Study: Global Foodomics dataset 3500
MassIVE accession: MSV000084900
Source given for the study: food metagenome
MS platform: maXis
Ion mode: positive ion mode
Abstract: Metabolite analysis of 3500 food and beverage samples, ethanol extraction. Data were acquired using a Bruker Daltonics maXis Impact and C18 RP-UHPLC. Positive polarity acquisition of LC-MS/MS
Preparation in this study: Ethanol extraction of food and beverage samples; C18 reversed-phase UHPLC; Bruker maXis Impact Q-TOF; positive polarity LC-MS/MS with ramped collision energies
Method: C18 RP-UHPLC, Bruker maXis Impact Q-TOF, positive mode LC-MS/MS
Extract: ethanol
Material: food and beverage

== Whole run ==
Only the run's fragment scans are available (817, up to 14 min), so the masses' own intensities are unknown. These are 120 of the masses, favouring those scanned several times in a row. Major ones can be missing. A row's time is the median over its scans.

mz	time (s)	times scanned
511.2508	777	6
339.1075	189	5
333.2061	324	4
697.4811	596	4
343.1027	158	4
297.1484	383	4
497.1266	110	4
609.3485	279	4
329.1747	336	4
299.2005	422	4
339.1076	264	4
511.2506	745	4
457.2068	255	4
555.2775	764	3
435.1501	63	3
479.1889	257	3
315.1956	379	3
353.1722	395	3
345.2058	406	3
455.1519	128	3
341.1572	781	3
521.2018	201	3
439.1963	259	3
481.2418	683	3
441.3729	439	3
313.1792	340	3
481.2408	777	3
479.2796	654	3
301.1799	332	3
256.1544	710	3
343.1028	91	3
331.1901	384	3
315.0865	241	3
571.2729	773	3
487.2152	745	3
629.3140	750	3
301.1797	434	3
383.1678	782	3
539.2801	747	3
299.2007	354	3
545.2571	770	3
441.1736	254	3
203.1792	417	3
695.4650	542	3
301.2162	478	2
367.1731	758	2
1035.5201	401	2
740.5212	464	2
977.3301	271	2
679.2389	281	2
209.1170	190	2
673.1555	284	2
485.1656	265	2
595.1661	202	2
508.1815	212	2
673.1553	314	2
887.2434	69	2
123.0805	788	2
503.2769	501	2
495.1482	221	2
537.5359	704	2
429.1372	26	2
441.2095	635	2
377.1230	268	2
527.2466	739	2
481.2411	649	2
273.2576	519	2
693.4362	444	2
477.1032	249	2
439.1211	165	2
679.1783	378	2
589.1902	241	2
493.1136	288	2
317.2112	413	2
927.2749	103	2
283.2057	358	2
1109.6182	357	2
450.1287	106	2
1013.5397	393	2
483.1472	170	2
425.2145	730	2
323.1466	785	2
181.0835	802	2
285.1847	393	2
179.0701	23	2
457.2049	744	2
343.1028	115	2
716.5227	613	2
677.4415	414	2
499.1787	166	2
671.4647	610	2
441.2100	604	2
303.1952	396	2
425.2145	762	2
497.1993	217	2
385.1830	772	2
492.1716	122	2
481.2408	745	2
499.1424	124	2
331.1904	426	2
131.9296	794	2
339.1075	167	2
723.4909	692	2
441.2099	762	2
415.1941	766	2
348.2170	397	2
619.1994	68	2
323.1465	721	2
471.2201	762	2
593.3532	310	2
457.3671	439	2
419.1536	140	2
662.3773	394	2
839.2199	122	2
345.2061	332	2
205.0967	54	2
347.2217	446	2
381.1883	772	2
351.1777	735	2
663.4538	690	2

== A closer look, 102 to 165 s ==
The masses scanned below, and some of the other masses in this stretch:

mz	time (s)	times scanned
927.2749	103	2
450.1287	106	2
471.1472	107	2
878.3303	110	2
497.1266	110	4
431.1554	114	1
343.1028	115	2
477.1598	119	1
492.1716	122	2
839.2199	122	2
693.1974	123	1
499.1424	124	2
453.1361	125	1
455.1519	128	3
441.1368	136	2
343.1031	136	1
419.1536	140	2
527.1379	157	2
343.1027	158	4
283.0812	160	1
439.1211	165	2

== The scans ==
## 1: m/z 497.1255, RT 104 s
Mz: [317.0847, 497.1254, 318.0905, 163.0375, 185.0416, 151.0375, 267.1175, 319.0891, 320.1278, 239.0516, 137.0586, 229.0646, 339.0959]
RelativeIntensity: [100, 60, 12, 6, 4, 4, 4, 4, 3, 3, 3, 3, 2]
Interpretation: C20H26NaO13+; most likely C20H26O13 as [M+Na]+. No structure assigned. (p = 0.96).
Ranked candidates for C20H26O13 [M+Na]+: Caffeic acid [apiosyl-(1->6)-glucosyl] ester, O=C(C=Cc1ccc(O)c(O)c1)OC1OC(COC2OCC(O)(CO)C2O)C(O)C(O)C1O, p=0.09; O=C(C=Cc1ccc(O)c(O)c1)OC1OC(COC2OCC(O)C(O)C2O)C(O)C(O)C1O (in silico), p=0.04; not listed, p=0.87
Peaks: 497.1254 C20H26NaO13+ precursor; 317.0847 C11H18NaO9+; 185.0416 C6H10NaO5+

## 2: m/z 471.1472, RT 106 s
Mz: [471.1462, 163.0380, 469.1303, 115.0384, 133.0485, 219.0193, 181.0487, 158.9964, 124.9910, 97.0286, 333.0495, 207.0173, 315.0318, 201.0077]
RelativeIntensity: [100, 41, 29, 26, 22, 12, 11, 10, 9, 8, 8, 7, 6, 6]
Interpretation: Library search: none. No formula scored well. Small ions: 115.0384 C5H7O3+, 97.0286 C5H5O2+.

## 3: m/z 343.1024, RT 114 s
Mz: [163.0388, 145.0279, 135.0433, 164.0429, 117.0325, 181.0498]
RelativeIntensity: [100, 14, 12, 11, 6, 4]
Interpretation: [M+H]+ of C15H18O9; a weak lead is Caffeic acid hexoside, O=C(C=Cc1ccc(O)c(O)c1)OC1OC(CO)C(O)C(O)C1O or something close to it. (p = 0.60). Likely class: Cinnamic acids and derivatives.
Peaks: 163.0388 C9H7O3+; 145.0279 C9H5O2+; 135.0433 C8H7O2+; 117.0325 C8H5O+

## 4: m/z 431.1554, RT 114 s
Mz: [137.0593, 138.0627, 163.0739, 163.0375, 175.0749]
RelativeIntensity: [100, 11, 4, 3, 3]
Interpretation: The ion is C19H27O11+. (p = 0.97).
Peaks: 137.0593 C8H9O2+

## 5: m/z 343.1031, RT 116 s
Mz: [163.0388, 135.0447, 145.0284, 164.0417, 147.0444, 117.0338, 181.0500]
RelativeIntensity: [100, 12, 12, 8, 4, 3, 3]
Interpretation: [M+H]+ of C15H18O9; a weak lead is Caffeic acid hexoside, O=C(C=Cc1ccc(O)c(O)c1)OC1OC(CO)C(O)C(O)C1O or something close to it. (p = 0.60). Likely class: Cinnamic acids and derivatives.
Peaks: 163.0388 C9H7O3+; 145.0284 C9H5O2+; 135.0447 C8H7O2+

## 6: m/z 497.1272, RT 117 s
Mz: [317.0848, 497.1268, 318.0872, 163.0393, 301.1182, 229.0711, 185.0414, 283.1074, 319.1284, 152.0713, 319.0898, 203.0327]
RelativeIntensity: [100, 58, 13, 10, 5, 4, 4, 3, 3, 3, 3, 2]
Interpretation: C20H26NaO13+; most likely C20H26O13 as [M+Na]+. No structure assigned. (p = 0.96).
Ranked candidates for C20H26O13 [M+Na]+: Caffeic acid [apiosyl-(1->6)-glucosyl] ester, O=C(C=Cc1ccc(O)c(O)c1)OC1OC(COC2OCC(O)(CO)C2O)C(O)C(O)C1O, p=0.09; O=C(C=Cc1ccc(O)c(O)c1)OC1OC(COC2OCC(O)C(O)C2O)C(O)C(O)C1O (in silico), p=0.04; not listed, p=0.87
Peaks: 497.1268 C20H26NaO13+ precursor; 317.0848 C11H18NaO9+; 229.0711 C10H13O6+; 185.0414 C6H10NaO5+; 163.0393 C9H7O3+

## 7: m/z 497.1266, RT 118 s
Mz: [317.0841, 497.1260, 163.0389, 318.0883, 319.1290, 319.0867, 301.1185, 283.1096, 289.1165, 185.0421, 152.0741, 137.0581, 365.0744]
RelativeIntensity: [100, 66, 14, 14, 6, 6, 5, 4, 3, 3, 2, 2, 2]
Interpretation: C20H26NaO13+; most likely C20H26O13 as [M+Na]+. No structure assigned. (p = 0.95).
Ranked candidates for C20H26O13 [M+Na]+: Caffeic acid [apiosyl-(1->6)-glucosyl] ester, O=C(C=Cc1ccc(O)c(O)c1)OC1OC(COC2OCC(O)(CO)C2O)C(O)C(O)C1O, p=0.09; O=C(C=Cc1ccc(O)c(O)c1)OC1OC(COC2OCC(O)C(O)C2O)C(O)C(O)C1O (in silico), p=0.04; not listed, p=0.87
Peaks: 497.1260 C20H26NaO13+ precursor; 317.0841 C11H18NaO9+; 163.0389 C9H7O3+

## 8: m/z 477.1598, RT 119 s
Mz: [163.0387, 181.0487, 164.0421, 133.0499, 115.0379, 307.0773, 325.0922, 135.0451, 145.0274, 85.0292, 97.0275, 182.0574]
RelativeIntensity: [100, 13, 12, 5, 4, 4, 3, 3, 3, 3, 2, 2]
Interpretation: [M+H]+ of C20H28O13; a weak lead is O=C(C=Cc1ccc(O)c(O)c1)OCC1OC(OCC(O)C(O)C(O)CO)C(O)C(O)C1O or something close to it. (p = 0.64). Likely class: Fatty Acyls.
Peaks: 181.0487 C9H9O4+; 163.0387 C9H7O3+; 133.0499 C5H9O4+; 115.0379 C5H7O3+

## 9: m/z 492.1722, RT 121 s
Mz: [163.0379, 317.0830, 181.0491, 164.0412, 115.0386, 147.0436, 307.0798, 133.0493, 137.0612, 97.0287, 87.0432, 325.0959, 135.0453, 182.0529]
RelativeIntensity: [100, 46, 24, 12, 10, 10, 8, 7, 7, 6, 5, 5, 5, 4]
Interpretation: C20H30NO13+; most likely C20H26O13 as [M+NH4]+. No structure assigned. Another ion of the same compound would help confirm this. (p = 0.88).
Peaks: 181.0491 C9H9O4+; 163.0379 C9H7O3+; 147.0436 C9H7O2+; 133.0493 C5H9O4+; 115.0386 C5H7O3+; 97.0287 C5H5O2+; 87.0432 C4H7O2+

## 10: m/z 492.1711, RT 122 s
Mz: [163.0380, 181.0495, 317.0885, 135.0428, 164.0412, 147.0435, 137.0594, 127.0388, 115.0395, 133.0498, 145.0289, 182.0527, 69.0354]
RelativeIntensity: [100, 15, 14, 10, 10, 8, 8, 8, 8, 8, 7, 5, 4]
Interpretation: C20H30NO13+; most likely C20H26O13 as [M+NH4]+. No structure assigned. (p = 0.98).
Ranked candidates for C20H26O13 [M+NH4]+: Caffeic acid [apiosyl-(1->6)-glucosyl] ester, O=C(C=Cc1ccc(O)c(O)c1)OC1OC(COC2OCC(O)(CO)C2O)C(O)C(O)C1O, p=0.12; O=C(C=Cc1ccc(O)c(O)c1)OC1OC(CO)C(O)C(O)C1OC1OCC(O)(CO)C1O (in silico), p=0.05; not listed, p=0.83
Peaks: 181.0495 C9H9O4+; 163.0380 C9H7O3+; 147.0435 C9H7O2+; 145.0289 C9H5O2+; 137.0594 C8H9O2+; 133.0498 C5H9O4+; 127.0388 C6H7O3+; 115.0395 C5H7O3+

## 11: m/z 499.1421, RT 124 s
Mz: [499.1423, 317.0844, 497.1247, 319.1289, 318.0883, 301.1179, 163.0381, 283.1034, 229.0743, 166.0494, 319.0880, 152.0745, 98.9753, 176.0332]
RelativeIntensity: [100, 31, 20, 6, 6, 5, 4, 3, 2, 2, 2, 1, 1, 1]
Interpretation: Comes out with scan 8, and the two masses fit one molecule, C20H28O13, as [M+H]+ there and [M+Na]+ here. So this ion is probably C20H28NaO13+.
Ranked candidates for C20H28O13 [M+Na]+: COC(=O)c1ccc(OC2OC(CO)C(O)C(O)C2OC2OCC(O)(CO)C2O)c(OC)c1, p=0.12; Primulaverin, COC(=O)c1cc(OC)ccc1OC1OC(COC2OCC(O)C(O)C2O)C(O)C(O)C1O, p=0.06; COc1cc(OC2OC(COC3OCC(O)(CO)C3O)C(O)C(O)C2O)cc(O)c1C(C)=O, p=0.05; Primeverin, COC(=O)c1ccc(OC)cc1OC1OC(COC2OCC(O)C(O)C2O)C(O)C(O)C1O, p=0.05; not listed, p=0.72
Peaks: 499.1423 C20H28NaO13+ precursor; 317.0844 C11H18NaO9+; 163.0381 C9H7O3+

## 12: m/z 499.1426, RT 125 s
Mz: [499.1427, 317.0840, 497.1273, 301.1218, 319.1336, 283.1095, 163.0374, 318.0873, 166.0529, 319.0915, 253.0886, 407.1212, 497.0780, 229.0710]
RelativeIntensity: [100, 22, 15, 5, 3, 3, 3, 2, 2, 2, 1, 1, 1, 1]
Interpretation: Elutes with scan 8, and together they fit one molecule, C20H28O13, as [M+H]+ there and [M+Na]+ here. That would make the ion C20H28NaO13+.

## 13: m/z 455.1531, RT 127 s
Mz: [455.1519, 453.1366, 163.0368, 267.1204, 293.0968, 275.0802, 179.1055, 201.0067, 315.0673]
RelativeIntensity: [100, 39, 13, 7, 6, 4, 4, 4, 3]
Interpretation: Ion formula probably C19H28NaO11+. Another ion of the same compound would help confirm this.

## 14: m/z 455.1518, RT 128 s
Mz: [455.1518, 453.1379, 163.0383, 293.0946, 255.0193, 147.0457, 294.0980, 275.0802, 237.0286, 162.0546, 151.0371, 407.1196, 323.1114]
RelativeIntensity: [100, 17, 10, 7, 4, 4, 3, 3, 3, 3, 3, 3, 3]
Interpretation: Ion formula probably C19H28NaO11+. Another ion of the same compound would help confirm this.

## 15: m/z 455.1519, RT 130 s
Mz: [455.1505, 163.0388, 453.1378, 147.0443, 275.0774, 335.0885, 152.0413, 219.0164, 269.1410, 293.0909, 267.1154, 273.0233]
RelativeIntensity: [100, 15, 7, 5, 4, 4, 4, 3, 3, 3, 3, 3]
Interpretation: The ion is C19H28NaO11+. Another ion of the same compound would help confirm this.

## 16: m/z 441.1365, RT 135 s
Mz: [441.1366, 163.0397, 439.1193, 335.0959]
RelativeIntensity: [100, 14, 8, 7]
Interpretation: C18H26NaO11+; most likely C18H26O11 as [M+Na]+. No structure assigned. Another ion of the same compound would help confirm this. (p = 0.93).
Peaks: 441.1366 C18H26NaO11+ precursor; 335.0959 C13H19O10+; 163.0397 C9H7O3+

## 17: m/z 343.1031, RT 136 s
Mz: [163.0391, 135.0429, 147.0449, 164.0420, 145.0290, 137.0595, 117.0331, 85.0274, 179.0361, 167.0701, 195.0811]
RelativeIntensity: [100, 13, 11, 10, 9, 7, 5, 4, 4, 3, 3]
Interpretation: [M+H]+ of C15H18O9; a weak lead is Caffeic acid hexoside, O=C(C=Cc1ccc(O)c(O)c1)OC1OC(CO)C(O)C(O)C1O or something close to it. (p = 0.59). Likely class: Cinnamic acids and derivatives.
Peaks: 163.0391 C9H7O3+; 145.0290 C9H5O2+; 137.0595 C8H9O2+; 117.0331 C8H5O+; 85.0274 C4H5O2+

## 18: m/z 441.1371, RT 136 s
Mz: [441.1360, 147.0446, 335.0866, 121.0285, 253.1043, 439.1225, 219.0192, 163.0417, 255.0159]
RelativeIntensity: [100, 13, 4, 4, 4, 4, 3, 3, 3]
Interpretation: C18H26NaO11+; most likely C18H26O11 as [M+Na]+. No structure assigned. (p = 0.92). Likely class: Fatty Acyls. Another ion of the same compound would help confirm this.
Peaks: 441.1360 C18H26NaO11+ precursor; 253.1043 C11H18NaO5+; 147.0446 C9H7O2+; 121.0285 C7H5O2+

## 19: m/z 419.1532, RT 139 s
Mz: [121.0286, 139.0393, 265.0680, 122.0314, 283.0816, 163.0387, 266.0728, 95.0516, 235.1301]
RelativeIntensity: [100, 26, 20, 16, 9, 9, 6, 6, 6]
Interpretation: Appears at about the same time as scan 16, and together they fit one molecule, C18H26O11, as [M+Na]+ there and [M+H]+ here. The ion is then C18H27O11+.
Ranked candidates for C18H26O11 [M+H]+: CC(O)(COC1OC(COC(=O)c2ccc(O)cc2)C(O)C(O)C1O)C(O)CO, p=0.21; not listed, p=0.79
Peaks: 283.0816 C13H15O7+; 163.0387 C9H7O3+; 139.0393 C7H7O3+; 121.0286 C7H5O2+

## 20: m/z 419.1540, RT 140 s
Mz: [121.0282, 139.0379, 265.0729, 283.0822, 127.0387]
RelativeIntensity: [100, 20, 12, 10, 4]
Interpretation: Elutes with scan 16, and together they fit one molecule, C18H26O11, as [M+Na]+ there and [M+H]+ here. That would make the ion C18H27O11+.
Ranked candidates for C18H26O11 [M+H]+: CC(O)(COC1OC(COC(=O)c2ccc(O)cc2)C(O)C(O)C1O)C(O)CO, p=0.21; not listed, p=0.79
Peaks: 139.0379 C7H7O3+; 121.0282 C7H5O2+

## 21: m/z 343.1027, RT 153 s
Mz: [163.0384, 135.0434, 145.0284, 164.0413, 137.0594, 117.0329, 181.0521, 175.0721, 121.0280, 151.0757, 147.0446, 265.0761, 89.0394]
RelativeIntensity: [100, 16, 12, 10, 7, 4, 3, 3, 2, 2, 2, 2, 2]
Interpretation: [M+H]+ of C15H18O9; a weak lead is Caffeic acid hexoside, O=C(C=Cc1ccc(O)c(O)c1)OC1OC(CO)C(O)C(O)C1O or something close to it. (p = 0.59). Likely class: Cinnamic acids and derivatives.
Peaks: 163.0384 C9H7O3+; 145.0284 C9H5O2+; 137.0594 C8H9O2+; 135.0434 C8H7O2+

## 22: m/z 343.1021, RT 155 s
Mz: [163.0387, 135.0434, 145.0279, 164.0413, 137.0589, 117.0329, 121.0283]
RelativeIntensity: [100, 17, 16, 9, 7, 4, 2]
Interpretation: [M+H]+ of C15H18O9; a weak lead is Caffeic acid hexoside, O=C(C=Cc1ccc(O)c(O)c1)OC1OC(CO)C(O)C(O)C1O or something close to it. (p = 0.60).
Peaks: 163.0387 C9H7O3+; 145.0279 C9H5O2+; 137.0589 C8H9O2+; 135.0434 C8H7O2+; 117.0329 C8H5O+

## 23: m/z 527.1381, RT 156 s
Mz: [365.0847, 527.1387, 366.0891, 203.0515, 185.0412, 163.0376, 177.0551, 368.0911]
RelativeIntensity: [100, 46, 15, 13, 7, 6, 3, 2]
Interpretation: [M+Na]+ of C21H28O14; a weak lead is 6-Caffeoylsucrose, O=C(C=Cc1ccc(O)c(O)c1)OCC1OC(OC2(CO)OC(CO)C(O)C2O)C(O)C(O)C1O or something close to it. (p = 0.52). Likely class: Cinnamic acids and derivatives.
Ranked candidates for C21H28O14 [M+Na]+: 6-Caffeoylsucrose, O=C(C=Cc1ccc(O)c(O)c1)OCC1OC(OC2(CO)OC(CO)C(O)C2O)C(O)C(O)C1O, p=0.18; O=C(C=Cc1ccc(O)c(O)c1)OC1C(CO)OC(OC2(CO)OC(CO)C(O)C2O)C(O)C1O, p=0.11; not listed, p=0.71
Peaks: 527.1387 C21H28NaO14+ precursor; 365.0847 C15H18NaO9+; 203.0515 C6H12NaO6+; 185.0412 C6H10NaO5+

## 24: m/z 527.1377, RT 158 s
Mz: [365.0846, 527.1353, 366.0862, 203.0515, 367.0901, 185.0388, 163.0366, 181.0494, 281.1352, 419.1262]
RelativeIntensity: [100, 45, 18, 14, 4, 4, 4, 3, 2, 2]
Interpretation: [M+Na]+ of C21H28O14; a weak lead is 6-Caffeoylsucrose, O=C(C=Cc1ccc(O)c(O)c1)OCC1OC(OC2(CO)OC(CO)C(O)C2O)C(O)C(O)C1O or something close to it. (p = 0.52).
Ranked candidates for C21H28O14 [M+Na]+: 6-Caffeoylsucrose, O=C(C=Cc1ccc(O)c(O)c1)OCC1OC(OC2(CO)OC(CO)C(O)C2O)C(O)C(O)C1O, p=0.18; O=C(C=Cc1ccc(O)c(O)c1)OC1C(CO)OC(OC2(CO)OC(CO)C(O)C2O)C(O)C1O, p=0.11; not listed, p=0.71
Peaks: 527.1353 C21H28NaO14+ precursor; 365.0846 C15H18NaO9+; 203.0515 C6H12NaO6+

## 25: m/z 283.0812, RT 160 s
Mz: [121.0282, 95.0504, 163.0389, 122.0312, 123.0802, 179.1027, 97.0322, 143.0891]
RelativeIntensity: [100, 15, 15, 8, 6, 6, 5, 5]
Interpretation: The ion is C13H15O7+. (p = 0.98).
Peaks: 163.0389 C9H7O3+; 123.0802 C8H11O+; 121.0282 C7H5O2+

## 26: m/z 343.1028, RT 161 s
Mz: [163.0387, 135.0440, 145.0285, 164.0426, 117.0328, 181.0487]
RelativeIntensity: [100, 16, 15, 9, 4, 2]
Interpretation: [M+H]+ of C15H18O9; a weak lead is Caffeic acid hexoside, O=C(C=Cc1ccc(O)c(O)c1)OC1OC(CO)C(O)C(O)C1O or something close to it. (p = 0.60).
Peaks: 163.0387 C9H7O3+; 145.0285 C9H5O2+; 135.0440 C8H7O2+

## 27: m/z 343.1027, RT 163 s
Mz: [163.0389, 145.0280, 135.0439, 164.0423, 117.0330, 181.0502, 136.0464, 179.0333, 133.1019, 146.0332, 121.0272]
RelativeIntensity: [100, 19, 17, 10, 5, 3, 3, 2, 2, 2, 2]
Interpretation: [M+H]+ of C15H18O9; a weak lead is Caffeic acid hexoside, O=C(C=Cc1ccc(O)c(O)c1)OC1OC(CO)C(O)C(O)C1O or something close to it. (p = 0.60).
Peaks: 163.0389 C9H7O3+; 145.0280 C9H5O2+; 135.0439 C8H7O2+; 117.0330 C8H5O+

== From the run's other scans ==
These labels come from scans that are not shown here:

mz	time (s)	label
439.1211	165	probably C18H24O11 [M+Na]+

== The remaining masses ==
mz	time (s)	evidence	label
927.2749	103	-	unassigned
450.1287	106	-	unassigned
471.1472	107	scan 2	unassigned
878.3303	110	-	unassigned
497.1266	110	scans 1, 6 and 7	probably C20H26O13 [M+Na]+
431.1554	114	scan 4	C19H27O11+
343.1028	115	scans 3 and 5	tentatively Caffeic acid hexoside or an isomer, C15H18O9 [M+H]+
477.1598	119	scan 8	tentatively O=C(C=Cc1ccc(O)c(O)c1)OCC1OC(OCC(O)C(O)C(O)CO)C(O)C(O)C1O or an isomer, C20H28O13 [M+H]+
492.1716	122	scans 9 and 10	probably C20H26O13 [M+NH4]+
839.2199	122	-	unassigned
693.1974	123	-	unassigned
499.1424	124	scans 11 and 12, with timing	probably [M+Na]+ of the molecule that gives 477.1598 (C20H28O13)
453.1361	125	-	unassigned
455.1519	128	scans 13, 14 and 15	tentatively C19H28NaO11+
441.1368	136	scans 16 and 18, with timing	probably [M+Na]+ of the molecule that gives 419.1536 (C18H26O11)
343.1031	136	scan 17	tentatively Caffeic acid hexoside or an isomer, C15H18O9 [M+H]+
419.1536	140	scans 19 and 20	probably C18H26O11 [M+H]+
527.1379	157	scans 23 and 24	tentatively 6-Caffeoylsucrose or an isomer, C21H28O14 [M+Na]+
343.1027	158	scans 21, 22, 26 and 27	tentatively Caffeic acid hexoside or an isomer, C15H18O9 [M+H]+
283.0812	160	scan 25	C13H15O7+

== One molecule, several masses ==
- At 119 s, 2 masses probably come from one molecule, tentatively O=C(C=Cc1ccc(O)c(O)c1)OCC1OC(OCC(O)C(O)C(O)CO)C(O)C(O)C1O or an isomer (C20H28O13): 477.1598 [M+H]+ and 499.1424 [M+Na]+.
- At 140 s, 2 masses probably come from one molecule, C18H26O11: 419.1536 [M+H]+ and 441.1368 [M+Na]+.